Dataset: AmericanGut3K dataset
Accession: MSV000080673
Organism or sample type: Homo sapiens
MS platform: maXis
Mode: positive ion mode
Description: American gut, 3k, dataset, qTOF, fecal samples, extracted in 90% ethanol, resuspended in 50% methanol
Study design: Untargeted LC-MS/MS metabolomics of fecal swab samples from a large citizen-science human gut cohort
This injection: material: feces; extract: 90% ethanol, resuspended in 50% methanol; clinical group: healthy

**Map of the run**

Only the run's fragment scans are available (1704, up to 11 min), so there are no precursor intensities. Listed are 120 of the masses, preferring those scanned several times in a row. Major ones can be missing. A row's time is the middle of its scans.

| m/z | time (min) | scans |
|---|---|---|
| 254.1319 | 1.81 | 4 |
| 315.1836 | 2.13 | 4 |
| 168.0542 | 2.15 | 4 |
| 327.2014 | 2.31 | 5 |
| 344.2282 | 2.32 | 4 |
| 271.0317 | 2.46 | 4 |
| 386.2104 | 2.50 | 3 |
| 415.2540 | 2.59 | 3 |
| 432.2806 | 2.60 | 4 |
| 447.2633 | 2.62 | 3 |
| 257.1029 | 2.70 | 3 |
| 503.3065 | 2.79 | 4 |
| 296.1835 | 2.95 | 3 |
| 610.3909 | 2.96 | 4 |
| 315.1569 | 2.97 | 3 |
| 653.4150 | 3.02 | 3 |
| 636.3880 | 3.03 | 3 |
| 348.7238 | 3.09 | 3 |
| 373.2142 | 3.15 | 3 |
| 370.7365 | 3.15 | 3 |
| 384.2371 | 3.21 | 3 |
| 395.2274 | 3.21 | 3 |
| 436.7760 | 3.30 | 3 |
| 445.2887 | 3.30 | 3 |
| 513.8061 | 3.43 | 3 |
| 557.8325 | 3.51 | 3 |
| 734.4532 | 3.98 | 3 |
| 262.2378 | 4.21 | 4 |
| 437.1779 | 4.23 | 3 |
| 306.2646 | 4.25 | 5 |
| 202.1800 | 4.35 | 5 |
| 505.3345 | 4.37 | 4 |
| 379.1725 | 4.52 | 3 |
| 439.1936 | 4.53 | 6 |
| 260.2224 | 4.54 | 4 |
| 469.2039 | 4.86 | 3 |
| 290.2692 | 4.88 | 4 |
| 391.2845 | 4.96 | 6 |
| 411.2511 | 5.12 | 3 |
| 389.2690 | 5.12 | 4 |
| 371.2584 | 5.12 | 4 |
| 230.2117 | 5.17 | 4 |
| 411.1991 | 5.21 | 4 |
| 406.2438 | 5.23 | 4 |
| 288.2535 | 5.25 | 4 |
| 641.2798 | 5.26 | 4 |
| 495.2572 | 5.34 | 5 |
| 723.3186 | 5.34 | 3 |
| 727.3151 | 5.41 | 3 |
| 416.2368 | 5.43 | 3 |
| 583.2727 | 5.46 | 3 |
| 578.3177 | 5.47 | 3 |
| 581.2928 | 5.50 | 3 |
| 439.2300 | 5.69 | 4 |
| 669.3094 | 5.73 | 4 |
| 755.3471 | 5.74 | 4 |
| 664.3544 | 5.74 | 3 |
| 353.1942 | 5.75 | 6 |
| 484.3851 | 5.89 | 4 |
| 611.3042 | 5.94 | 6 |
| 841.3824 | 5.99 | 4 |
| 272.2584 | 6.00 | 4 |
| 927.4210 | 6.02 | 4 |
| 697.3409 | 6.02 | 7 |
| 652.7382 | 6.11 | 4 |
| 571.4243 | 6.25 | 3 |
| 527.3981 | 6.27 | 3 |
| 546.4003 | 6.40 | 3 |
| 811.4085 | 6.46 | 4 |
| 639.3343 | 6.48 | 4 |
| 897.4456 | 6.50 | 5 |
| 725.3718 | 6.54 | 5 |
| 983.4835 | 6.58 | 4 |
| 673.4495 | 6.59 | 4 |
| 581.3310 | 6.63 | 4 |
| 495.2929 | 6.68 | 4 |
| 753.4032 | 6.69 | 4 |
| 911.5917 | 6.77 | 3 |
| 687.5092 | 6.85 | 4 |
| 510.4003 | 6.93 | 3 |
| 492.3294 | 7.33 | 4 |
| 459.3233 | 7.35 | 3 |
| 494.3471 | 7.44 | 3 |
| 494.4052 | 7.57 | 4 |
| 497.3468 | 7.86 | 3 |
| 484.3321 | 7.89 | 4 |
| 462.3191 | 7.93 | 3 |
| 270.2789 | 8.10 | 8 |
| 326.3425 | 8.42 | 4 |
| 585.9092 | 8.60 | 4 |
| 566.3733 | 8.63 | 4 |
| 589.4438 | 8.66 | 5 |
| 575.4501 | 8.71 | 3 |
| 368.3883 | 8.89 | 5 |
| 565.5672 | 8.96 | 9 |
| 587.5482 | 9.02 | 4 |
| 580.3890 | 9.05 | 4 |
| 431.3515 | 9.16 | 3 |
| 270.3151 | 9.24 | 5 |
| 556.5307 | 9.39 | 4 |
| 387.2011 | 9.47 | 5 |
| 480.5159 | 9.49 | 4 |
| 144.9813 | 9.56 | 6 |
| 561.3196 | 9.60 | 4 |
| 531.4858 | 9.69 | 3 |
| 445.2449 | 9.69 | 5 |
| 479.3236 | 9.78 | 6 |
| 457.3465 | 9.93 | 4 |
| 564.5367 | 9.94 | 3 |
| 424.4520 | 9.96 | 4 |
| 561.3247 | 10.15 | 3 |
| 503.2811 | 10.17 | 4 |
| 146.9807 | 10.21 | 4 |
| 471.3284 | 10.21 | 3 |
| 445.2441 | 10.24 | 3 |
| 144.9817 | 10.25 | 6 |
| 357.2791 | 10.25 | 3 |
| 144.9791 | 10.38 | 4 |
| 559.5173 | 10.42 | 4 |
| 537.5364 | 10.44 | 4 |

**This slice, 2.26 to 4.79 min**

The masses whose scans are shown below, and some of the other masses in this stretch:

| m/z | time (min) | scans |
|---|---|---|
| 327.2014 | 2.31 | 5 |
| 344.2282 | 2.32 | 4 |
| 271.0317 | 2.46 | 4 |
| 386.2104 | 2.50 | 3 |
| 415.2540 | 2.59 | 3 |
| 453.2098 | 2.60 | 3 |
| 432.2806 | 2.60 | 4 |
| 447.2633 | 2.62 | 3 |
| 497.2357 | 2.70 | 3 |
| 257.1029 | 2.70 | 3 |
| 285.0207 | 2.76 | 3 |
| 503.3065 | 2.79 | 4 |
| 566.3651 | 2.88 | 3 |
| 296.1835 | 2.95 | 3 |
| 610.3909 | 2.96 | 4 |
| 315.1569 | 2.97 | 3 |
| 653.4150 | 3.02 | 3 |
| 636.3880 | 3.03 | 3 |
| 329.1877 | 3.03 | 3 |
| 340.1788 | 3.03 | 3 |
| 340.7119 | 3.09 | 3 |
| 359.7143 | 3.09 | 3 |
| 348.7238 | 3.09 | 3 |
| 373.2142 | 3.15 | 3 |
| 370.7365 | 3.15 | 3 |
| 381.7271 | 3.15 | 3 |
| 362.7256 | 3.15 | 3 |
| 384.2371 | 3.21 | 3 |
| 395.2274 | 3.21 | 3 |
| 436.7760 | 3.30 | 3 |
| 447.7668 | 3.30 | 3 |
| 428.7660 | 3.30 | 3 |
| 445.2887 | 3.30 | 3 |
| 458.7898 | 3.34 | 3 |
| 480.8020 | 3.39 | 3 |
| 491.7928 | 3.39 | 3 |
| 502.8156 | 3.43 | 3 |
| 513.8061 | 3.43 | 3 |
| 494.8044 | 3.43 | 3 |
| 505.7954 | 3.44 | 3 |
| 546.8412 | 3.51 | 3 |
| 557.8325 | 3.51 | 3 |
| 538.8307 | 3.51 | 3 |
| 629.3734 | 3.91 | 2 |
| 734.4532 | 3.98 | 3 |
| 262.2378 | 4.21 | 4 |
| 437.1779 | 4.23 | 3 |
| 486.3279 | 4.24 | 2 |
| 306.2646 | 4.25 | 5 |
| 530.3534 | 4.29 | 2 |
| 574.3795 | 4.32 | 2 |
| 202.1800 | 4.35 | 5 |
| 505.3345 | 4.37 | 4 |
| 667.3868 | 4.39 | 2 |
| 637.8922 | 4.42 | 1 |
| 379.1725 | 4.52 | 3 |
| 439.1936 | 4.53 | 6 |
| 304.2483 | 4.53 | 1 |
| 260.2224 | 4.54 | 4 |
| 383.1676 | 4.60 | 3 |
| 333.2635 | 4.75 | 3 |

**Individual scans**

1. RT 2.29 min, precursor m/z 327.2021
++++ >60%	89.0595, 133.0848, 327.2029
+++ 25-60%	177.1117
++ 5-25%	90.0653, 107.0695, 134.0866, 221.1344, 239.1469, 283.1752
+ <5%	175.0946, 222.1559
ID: Fragments: 283.1752 C12H27O7+, 107.0695 C4H11O3+, 89.0595 C4H9O2+. Composition C14H31O8+; not identified further. Estimated probability 1.00.

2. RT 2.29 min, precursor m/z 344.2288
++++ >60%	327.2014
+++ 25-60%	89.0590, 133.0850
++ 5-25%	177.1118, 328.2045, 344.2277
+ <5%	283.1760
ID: C14H30O8, seen as [M+NH4]+; assigned to heptaethylene glycol, OCCOCCOCCOCCOCCOCCOCCO. Estimated probability 0.97. Likely class: Organooxygen compounds.
Structure candidates for C14H30O8 [M+NH4]+, most likely first: heptaethylene glycol, OCCOCCOCCOCCOCCOCCOCCO 0.97; not listed 0.03

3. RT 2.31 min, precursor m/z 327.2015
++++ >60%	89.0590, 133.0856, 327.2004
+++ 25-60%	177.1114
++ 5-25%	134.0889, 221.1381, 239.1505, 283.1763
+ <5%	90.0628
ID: Appears at about the same time as scan 2, and the two masses fit one molecule, C14H30O8, as [M+NH4]+ there and [M+H]+ here. The ion is then C14H31O8+.

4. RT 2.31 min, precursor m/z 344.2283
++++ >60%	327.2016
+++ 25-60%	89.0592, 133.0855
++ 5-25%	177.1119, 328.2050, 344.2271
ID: C14H30O8, seen as [M+NH4]+; assigned to heptaethylene glycol, OCCOCCOCCOCCOCCOCCOCCO. Estimated probability 0.97.
Structure candidates for C14H30O8 [M+NH4]+, most likely first: heptaethylene glycol, OCCOCCOCCOCCOCCOCCOCCO 0.97; not listed 0.03

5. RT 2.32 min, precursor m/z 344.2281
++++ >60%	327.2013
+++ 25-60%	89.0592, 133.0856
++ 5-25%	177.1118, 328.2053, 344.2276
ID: C14H30O8, seen as [M+NH4]+; assigned to heptaethylene glycol, OCCOCCOCCOCCOCCOCCOCCO. Estimated probability 0.97.
Structure candidates for C14H30O8 [M+NH4]+, most likely first: heptaethylene glycol, OCCOCCOCCOCCOCCOCCOCCO 0.97; not listed 0.03

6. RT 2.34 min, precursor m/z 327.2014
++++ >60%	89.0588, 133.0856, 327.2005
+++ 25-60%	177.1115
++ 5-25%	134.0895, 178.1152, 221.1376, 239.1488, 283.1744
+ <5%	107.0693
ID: Comes out with scan 2, and together they fit one molecule, C14H30O8, as [M+NH4]+ there and [M+H]+ here. So this ion is probably C14H31O8+.

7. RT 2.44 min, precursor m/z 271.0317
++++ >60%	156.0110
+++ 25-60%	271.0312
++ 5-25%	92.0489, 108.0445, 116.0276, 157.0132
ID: [M+H]+, C9H10N4O2S2, Cc1nnc(NS(=O)(=O)c2ccc(N)cc2)s1, sulfamethizole [level 2]

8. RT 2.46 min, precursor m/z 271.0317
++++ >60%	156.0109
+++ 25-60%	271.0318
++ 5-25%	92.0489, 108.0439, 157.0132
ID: Putatively sulfamethizole (C9H10N4O2S2, [M+H]+): Cc1nnc(NS(=O)(=O)c2ccc(N)cc2)s1

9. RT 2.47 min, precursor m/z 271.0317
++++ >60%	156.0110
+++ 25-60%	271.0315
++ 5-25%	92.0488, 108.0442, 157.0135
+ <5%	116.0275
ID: [M+H]+ of sulfamethizole (C9H10N4O2S2); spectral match. Cc1nnc(NS(=O)(=O)c2ccc(N)cc2)s1

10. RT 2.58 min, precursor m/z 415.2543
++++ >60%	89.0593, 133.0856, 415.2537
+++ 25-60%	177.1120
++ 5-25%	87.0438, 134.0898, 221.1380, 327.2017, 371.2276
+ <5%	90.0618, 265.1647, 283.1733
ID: Assigned ions: 371.2276 C16H35O9+, 221.1380 C10H21O5+, 89.0593 C4H9O2+. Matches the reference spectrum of Nonaethylene glycol. Formula C18H38O10, ion [M+H]+, structure OCCOCCOCCOCCOCCOCCOCCOCCOCCO.

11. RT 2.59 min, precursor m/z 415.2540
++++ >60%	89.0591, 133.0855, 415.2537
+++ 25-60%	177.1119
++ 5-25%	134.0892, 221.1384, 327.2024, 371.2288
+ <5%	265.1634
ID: Putatively Nonaethylene glycol (C18H38O10, [M+H]+): OCCOCCOCCOCCOCCOCCOCCOCCOCCO

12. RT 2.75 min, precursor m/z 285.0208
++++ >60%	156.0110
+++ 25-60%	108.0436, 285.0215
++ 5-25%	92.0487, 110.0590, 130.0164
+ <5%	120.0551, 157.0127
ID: Assigned product ions: 156.0110 C6H6NO2S+, 130.0164 C4H5ClN3+, 108.0436 C6H6NO+. Putatively Sulfachloropyridazine (C10H9ClN4O2S, [M+H]+): Nc1ccc(S(=O)(=O)Nc2ccc(Cl)nn2)cc1 Alternative with the same formula: Sulfaclozine (Nc1ccc(S(=O)(=O)Nc2cncc(Cl)n2)cc1).

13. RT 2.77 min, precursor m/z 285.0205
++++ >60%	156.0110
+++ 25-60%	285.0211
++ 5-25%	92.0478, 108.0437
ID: C10H9ClN4O2S, seen as [M+H]+; assigned to Sulfachloropyridazine, Nc1ccc(S(=O)(=O)Nc2ccc(Cl)nn2)cc1. Estimated probability 0.91.
Structure candidates for C10H9ClN4O2S [M+H]+, most likely first: Sulfachloropyridazine, Nc1ccc(S(=O)(=O)Nc2ccc(Cl)nn2)cc1 0.91; Sulfaclozine, Nc1ccc(S(=O)(=O)Nc2cncc(Cl)n2)cc1 0.04; not listed 0.05

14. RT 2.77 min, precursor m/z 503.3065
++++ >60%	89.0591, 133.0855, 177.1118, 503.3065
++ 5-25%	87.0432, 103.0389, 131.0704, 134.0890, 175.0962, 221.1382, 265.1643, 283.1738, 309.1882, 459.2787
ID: Fragments: 265.1643 C12H25O6+, 221.1382 C10H21O5+, 89.0591 C4H9O2+. [M+H]+ of undecaethylene glycol (C22H46O12); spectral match. O(CCO)CCOCCOCCOCCOCCOCCOCCOCCOCCOCCO

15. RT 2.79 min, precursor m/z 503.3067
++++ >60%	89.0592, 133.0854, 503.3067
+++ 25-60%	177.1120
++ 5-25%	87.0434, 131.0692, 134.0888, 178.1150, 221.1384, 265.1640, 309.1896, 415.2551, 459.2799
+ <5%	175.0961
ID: [M+H]+ of undecaethylene glycol (C22H46O12); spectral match. C(COCCOCCOCCOCCOCCOCCOCCO)OCCOCCOCCO

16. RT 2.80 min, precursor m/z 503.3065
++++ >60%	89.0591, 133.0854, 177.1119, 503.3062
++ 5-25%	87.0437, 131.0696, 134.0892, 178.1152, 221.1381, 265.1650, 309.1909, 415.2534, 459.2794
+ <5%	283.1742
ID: Fragments: 221.1381 C10H21O5+, 89.0591 C4H9O2+. undecaethylene glycol, C22H46O12, [M+H]+, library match (level 2). SMILES OCCOCCOCCOCCOCCOCCOCCOCCOCCOCCOCCO

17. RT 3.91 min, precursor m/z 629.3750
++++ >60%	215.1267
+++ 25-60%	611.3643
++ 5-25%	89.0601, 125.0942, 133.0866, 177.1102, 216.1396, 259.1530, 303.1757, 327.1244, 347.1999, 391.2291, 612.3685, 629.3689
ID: Assigned product ions: 611.3643 C29H55O13+, 215.1267 C11H19O4+, 89.0601 C4H9O2+. C29H57O14+; most likely C29H56O14 as [M+H]+. No structure assigned. Estimated probability 0.93.
Structure candidates for C29H56O14 [M+H]+, most likely first: O=C(O)CCCCCCCC(=O)OCCOCCOCCOCCOCCOCCOCCOCCOCCOCCO (in silico) 0.20; not listed 0.80

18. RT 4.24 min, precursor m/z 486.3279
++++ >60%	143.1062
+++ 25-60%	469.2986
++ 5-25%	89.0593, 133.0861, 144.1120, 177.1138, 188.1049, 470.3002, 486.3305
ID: Fragments: 469.2986 C22H45O10+, 143.1062 C8H15O2+, 89.0593 C4H9O2+. C22H48NO10+; most likely C22H44O10 as [M+NH4]+. No structure assigned. Estimated probability 0.96.
Structure candidates for C22H44O10 [M+NH4]+, most likely first: CCCCCC(=O)OCCOCCOCCOCCOCCOCCOCCOCCO 0.45; not listed 0.55

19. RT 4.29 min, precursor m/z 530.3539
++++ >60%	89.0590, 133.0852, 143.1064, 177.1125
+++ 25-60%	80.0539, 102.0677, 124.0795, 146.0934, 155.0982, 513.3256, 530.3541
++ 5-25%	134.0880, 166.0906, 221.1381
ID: C24H52NO11+; most likely C24H48O11 as [M+NH4]+. No structure assigned. Estimated probability 0.97.
Structure candidates for C24H48O11 [M+NH4]+, most likely first: CCCCCC(=O)OCCOCCOCCOCCOCCOCCOCCOCCOCCO 0.23; not listed 0.77

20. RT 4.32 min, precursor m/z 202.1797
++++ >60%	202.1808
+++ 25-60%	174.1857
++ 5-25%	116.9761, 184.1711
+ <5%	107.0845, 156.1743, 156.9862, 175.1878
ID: C11H24NO2+; most likely C11H23NO2 as [M+H]+. No structure assigned. Estimated probability 0.97.
Structure candidates for C11H23NO2 [M+H]+, most likely first: CCCCCCCCN(C=O)CCO (in silico) 0.18; not listed 0.82

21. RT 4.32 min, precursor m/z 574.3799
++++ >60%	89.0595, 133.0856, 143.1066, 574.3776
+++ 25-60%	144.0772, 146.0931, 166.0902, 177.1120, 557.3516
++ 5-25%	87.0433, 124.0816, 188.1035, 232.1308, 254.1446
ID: C26H56NO12+; most likely C26H52O12 as [M+NH4]+. No structure assigned. Estimated probability 0.92.
Structure candidates for C26H52O12 [M+NH4]+, most likely first: CCCCCC(=O)OCCOCCOCCOCCOCCOCCOCCOCCOCCOCCO 0.10; not listed 0.90

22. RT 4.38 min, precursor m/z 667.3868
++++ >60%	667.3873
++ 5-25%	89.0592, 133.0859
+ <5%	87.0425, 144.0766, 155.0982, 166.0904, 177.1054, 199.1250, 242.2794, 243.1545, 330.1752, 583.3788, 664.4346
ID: Composition C30H60NaO14+; not identified further. Another ion of the same compound would help confirm this. Estimated probability 0.90.

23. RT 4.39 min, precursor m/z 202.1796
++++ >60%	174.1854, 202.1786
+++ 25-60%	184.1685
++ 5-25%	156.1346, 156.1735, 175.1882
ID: C11H24NO2+; most likely C11H23NO2 as [M+H]+. No structure assigned. Estimated probability 0.97.
Structure candidates for C11H23NO2 [M+H]+, most likely first: CCCCCCCCN(C=O)CCO (in silico) 0.18; not listed 0.82

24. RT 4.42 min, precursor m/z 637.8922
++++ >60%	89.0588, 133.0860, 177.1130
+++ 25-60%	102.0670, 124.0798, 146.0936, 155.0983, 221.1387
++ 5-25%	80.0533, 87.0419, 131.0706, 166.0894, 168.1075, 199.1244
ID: Low-mass fragments fit 131.0706 C6H11O3+, 89.0588 C4H9O2+.

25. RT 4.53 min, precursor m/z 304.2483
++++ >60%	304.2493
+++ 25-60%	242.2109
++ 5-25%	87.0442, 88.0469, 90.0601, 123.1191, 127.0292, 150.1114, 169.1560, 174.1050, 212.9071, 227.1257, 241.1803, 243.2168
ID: Tentative composition C16H34NO4+.

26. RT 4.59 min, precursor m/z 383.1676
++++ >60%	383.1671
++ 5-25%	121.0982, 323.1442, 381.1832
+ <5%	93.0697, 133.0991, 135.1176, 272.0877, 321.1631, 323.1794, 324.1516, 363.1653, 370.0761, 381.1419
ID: C17H28NaO8+; most likely C17H28O8 as [M+Na]+. No structure assigned. Estimated probability 0.92.

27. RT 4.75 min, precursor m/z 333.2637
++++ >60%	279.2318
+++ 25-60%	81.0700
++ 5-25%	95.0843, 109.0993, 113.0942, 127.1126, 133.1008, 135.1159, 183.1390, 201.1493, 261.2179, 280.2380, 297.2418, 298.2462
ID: C18H37O5+; most likely C18H36O5 as [M+H]+. No structure assigned. Estimated probability 0.97. Likely class: Fatty Acyls.
Structure candidates for C18H36O5 [M+H]+, most likely first: 10,11,12-trihydroxyoctadecanoic acid, CCCCCCC(O)C(O)C(O)CCCCCCCCC(=O)O 0.09; 9,11,12-trihydroxyoctadecanoic acid, CCCCCCC(O)C(O)CC(O)CCCCCCCC(=O)O 0.04; 9,10,12-trihydroxyoctadecanoic acid, CCCCCCC(O)CC(O)C(O)CCCCCCCC(=O)O 0.04; Isophloionolic acid, O=C(O)CCCCCCCC(O)C(O)CCCCCCCCO 0.03; not listed 0.80

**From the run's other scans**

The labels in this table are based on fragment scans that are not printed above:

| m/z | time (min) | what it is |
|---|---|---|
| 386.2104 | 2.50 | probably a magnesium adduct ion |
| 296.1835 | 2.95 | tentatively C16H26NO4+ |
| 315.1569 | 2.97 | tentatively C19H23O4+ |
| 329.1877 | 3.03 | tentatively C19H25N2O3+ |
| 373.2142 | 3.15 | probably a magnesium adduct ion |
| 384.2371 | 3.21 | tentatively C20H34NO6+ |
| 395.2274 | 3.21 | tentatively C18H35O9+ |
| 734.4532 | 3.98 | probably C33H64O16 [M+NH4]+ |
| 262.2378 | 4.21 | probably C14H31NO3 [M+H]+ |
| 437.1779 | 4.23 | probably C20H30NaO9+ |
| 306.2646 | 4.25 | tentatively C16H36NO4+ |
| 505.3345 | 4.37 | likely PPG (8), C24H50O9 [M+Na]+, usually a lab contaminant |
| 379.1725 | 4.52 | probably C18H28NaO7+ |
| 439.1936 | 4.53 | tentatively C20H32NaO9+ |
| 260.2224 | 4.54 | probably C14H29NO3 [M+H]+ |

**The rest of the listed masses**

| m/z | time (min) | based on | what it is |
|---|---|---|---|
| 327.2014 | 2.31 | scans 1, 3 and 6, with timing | probably [M+H]+ of the molecule that gives 344.2282 (heptaethylene glycol), usually a lab contaminant |
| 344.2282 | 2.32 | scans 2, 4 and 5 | heptaethylene glycol, C14H30O8 [M+NH4]+, usually a lab contaminant |
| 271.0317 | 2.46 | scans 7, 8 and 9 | putatively sulfamethizole, C9H10N4O2S2 [M+H]+, often an added standard |
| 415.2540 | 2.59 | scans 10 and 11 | putatively Nonaethylene glycol, C18H38O10 [M+H]+, usually a lab contaminant |
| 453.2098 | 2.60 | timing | probably [M+K]+ of the molecule that gives 415.2540 (putatively Nonaethylene glycol), usually a lab contaminant |
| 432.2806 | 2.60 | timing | probably [M+NH4]+ of the molecule that gives 415.2540 (putatively Nonaethylene glycol), usually a lab contaminant |
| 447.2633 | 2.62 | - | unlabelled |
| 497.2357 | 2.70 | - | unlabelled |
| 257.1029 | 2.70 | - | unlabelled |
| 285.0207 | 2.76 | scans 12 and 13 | putatively Sulfachloropyridazine or an isomer, C10H9ClN4O2S [M+H]+, often an added standard |
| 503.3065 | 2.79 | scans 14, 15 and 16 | putatively undecaethylene glycol, C22H46O12 [M+H]+, usually a lab contaminant |
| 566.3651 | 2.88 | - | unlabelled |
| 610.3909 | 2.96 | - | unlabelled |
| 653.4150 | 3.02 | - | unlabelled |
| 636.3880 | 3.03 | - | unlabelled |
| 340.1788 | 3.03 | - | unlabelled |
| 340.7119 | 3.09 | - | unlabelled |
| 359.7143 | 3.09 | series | likely an ethoxylated polymer, in a series with steps of C2H4O |
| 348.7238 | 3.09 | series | likely an ethoxylated polymer, in a series with steps of C2H4O |
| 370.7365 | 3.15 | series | likely an ethoxylated polymer, in a series with steps of C2H4O |
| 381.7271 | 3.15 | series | likely an ethoxylated polymer, in a series with steps of C2H4O |
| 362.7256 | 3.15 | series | likely an ethoxylated polymer, in a series with steps of C2H4O |
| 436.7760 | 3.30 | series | likely an ethoxylated polymer, in a series with steps of C2H4O |
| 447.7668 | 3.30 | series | likely an ethoxylated polymer, in a series with steps of C2H4O |
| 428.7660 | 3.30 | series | likely an ethoxylated polymer, in a series with steps of C2H4O |
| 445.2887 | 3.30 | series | likely an ethoxylated polymer, in a series with steps of C2H4O |
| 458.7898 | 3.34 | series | likely an ethoxylated polymer, in a series with steps of C2H4O |
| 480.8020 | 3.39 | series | likely an ethoxylated polymer, in a series with steps of C2H4O |
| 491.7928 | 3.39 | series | likely an ethoxylated polymer, in a series with steps of C2H4O |
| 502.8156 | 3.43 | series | likely an ethoxylated polymer, in a series with steps of C2H4O |
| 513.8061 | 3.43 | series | likely an ethoxylated polymer, in a series with steps of C2H4O |
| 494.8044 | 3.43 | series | likely an ethoxylated polymer, in a series with steps of C2H4O |
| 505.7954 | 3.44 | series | likely an ethoxylated polymer, in a series with steps of C2H4O |
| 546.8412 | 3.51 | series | likely an ethoxylated polymer, in a series with steps of C2H4O |
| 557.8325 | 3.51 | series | likely an ethoxylated polymer, in a series with steps of C2H4O |
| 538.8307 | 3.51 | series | likely an ethoxylated polymer, in a series with steps of C2H4O |
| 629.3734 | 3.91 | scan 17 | probably C29H56O14 [M+H]+, in a PEG-type series, so probably a contaminant |
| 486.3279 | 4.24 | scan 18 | probably C22H44O10 [M+NH4]+, in a PEG-type series, so probably a contaminant |
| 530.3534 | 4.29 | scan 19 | probably C24H48O11 [M+NH4]+, in a PEG-type series, so probably a contaminant |
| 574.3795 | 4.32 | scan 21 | probably C26H52O12 [M+NH4]+, in a PEG-type series, so probably a contaminant |
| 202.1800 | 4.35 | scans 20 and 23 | probably C11H23NO2 [M+H]+ |
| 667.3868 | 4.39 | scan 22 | probably C30H60NaO14+ |
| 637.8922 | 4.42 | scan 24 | unlabelled |
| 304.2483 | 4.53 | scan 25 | tentatively C16H34NO4+ |
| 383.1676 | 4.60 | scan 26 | probably C17H28O8 [M+Na]+ |
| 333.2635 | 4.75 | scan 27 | probably C18H36O5 [M+H]+ |

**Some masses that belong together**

- At 2.32 min, 2 masses probably come from one molecule, heptaethylene glycol (C14H30O8), usually a lab contaminant: 344.2282 [M+NH4]+ and 327.2014 [M+H]+.
- At 2.59 min, 3 masses probably come from one molecule, putatively Nonaethylene glycol (C18H38O10), usually a lab contaminant: 415.2540 [M+H]+, 432.2806 [M+NH4]+ and 453.2098 [M+K]+.